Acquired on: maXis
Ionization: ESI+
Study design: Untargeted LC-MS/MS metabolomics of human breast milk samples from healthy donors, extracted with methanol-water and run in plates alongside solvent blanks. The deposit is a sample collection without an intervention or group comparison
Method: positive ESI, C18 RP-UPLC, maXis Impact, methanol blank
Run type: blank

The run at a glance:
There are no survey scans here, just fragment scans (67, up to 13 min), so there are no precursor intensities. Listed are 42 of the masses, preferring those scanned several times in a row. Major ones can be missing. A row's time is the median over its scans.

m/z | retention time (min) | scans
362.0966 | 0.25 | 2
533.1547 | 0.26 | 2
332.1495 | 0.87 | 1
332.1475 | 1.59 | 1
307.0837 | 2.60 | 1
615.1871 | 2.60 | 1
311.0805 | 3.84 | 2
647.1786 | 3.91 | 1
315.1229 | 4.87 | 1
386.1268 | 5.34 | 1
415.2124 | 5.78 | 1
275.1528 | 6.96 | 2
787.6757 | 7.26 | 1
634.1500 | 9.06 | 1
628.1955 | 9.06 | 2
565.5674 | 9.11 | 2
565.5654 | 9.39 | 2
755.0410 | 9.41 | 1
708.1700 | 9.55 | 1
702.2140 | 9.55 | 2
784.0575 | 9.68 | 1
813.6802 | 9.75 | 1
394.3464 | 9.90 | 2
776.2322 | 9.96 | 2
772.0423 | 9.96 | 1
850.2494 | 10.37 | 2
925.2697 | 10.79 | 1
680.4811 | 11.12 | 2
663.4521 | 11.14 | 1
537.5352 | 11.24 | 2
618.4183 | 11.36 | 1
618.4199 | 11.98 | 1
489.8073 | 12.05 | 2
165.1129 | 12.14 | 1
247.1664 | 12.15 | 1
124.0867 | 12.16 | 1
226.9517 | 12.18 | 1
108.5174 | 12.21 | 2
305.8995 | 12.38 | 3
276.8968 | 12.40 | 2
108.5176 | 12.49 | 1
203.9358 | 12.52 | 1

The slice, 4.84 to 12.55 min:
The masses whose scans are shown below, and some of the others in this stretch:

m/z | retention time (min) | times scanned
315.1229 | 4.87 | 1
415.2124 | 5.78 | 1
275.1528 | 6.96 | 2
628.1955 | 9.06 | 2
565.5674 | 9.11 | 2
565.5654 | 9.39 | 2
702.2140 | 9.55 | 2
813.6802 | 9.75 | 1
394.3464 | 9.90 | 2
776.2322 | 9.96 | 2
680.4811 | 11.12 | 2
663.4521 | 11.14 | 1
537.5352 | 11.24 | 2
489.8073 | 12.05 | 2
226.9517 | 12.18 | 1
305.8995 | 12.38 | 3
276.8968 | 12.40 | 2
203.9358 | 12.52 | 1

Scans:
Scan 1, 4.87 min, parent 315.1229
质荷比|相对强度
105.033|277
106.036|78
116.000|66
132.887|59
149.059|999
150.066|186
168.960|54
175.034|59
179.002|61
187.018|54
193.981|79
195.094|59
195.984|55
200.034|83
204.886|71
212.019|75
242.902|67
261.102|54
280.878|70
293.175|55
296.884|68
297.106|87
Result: Ion C18H19O5+, likely [M+H]+ of C18H18O5; structure open. (p = 0.80).
Candidates for C18H18O5 [M+H]+, with the chance of each: Diethylene glycol dibenzoate, O=C(OCCOCCOC(=O)c1ccccc1)c1ccccc1, p=0.45; other, p=0.55
Peak formulas, by exact mass: 149.059: C9H9O2+ (loss of C9H10O3); 105.033: C7H5O+

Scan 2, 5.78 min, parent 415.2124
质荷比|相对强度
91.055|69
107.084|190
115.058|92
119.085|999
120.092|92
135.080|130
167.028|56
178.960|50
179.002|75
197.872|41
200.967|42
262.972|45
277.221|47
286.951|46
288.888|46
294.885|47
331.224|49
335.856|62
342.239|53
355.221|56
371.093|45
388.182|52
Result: Ion formula probably C24H31O6+. (p = 0.80).
Peak formulas, by exact mass: 135.080: C9H11O+; 119.085: C9H11+; 91.055: C7H7+

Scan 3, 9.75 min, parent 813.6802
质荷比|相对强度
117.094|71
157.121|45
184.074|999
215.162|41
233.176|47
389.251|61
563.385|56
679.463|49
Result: Fragments are those of a sphingomyelin. Mass fits SM 42:2;O2, C47H93N2O6P, as [M+H]+.
Peak formulas, by exact mass: 184.074: C5H15NO4P+; 157.121: C9H17O2+

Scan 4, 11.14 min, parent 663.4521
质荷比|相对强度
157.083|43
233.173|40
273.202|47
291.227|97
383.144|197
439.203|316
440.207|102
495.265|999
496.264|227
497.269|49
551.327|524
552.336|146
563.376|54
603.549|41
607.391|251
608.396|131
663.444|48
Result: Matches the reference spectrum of Tris(2,4-di-tert-butylphenyl)phosphate. Formula C42H63O4P, ion [M+H]+, structure CC(C)(C)c1ccc(OP(=O)(Oc2ccc(C(C)(C)C)cc2C(C)(C)C)Oc2ccc(C(C)(C)C)cc2C(C)(C)C)c(C(C)(C)C)c1. A positional isomer or stereoisomer could give the same spectrum.
Peak formulas, by exact mass: 608.396: C38H57O4P+•; 607.391: C38H56O4P+ (loss of C4H8); 552.336: C34H49O4P+•; 551.327: C34H48O4P+ (loss of C8H16); 495.265: C30H40O4P+ (loss of C12H24); 439.203: C26H32O4P+

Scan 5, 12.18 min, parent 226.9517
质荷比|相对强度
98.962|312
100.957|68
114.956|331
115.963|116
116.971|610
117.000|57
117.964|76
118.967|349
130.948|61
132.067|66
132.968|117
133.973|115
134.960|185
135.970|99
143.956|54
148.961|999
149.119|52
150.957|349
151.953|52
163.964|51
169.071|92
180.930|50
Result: Likely salt cluster ion. (p = 0.80)

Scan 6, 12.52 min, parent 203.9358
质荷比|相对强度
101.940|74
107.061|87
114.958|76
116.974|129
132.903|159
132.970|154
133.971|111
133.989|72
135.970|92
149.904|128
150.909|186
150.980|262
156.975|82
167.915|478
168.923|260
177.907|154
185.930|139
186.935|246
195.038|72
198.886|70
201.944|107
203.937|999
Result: Likely inorganic or metal-containing ion. (p = 0.65)

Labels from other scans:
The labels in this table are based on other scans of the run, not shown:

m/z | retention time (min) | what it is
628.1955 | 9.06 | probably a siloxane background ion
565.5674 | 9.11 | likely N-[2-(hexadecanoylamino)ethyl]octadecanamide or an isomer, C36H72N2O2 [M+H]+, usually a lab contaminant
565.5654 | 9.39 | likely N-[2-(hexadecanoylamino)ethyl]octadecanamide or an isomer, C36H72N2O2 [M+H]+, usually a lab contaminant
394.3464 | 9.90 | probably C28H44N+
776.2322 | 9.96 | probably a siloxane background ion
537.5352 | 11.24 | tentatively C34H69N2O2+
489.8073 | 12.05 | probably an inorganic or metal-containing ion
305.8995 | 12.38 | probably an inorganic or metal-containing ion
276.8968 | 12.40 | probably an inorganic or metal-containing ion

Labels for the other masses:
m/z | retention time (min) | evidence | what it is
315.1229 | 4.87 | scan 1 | probably C18H18O5 [M+H]+
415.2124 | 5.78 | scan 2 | tentatively C24H31O6+
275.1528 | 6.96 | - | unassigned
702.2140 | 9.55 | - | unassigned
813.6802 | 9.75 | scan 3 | SM 42:2;O2, C47H93N2O6P [M+H]+
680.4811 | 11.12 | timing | probably [M+NH4]+ of the molecule that gives 663.4521 (putatively Tris(2,4-di-tert-butylphenyl)phosphate), usually a lab contaminant
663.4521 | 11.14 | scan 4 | putatively Tris(2,4-di-tert-butylphenyl)phosphate, C42H63O4P [M+H]+, usually a lab contaminant
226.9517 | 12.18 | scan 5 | probably a salt cluster ion
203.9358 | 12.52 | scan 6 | probably an inorganic or metal-containing ion

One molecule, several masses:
- At 11.14 min, 2 masses probably come from one molecule, putatively Tris(2,4-di-tert-butylphenyl)phosphate (C42H63O4P), usually a lab contaminant: 663.4521 [M+H]+ and 680.4811 [M+NH4]+.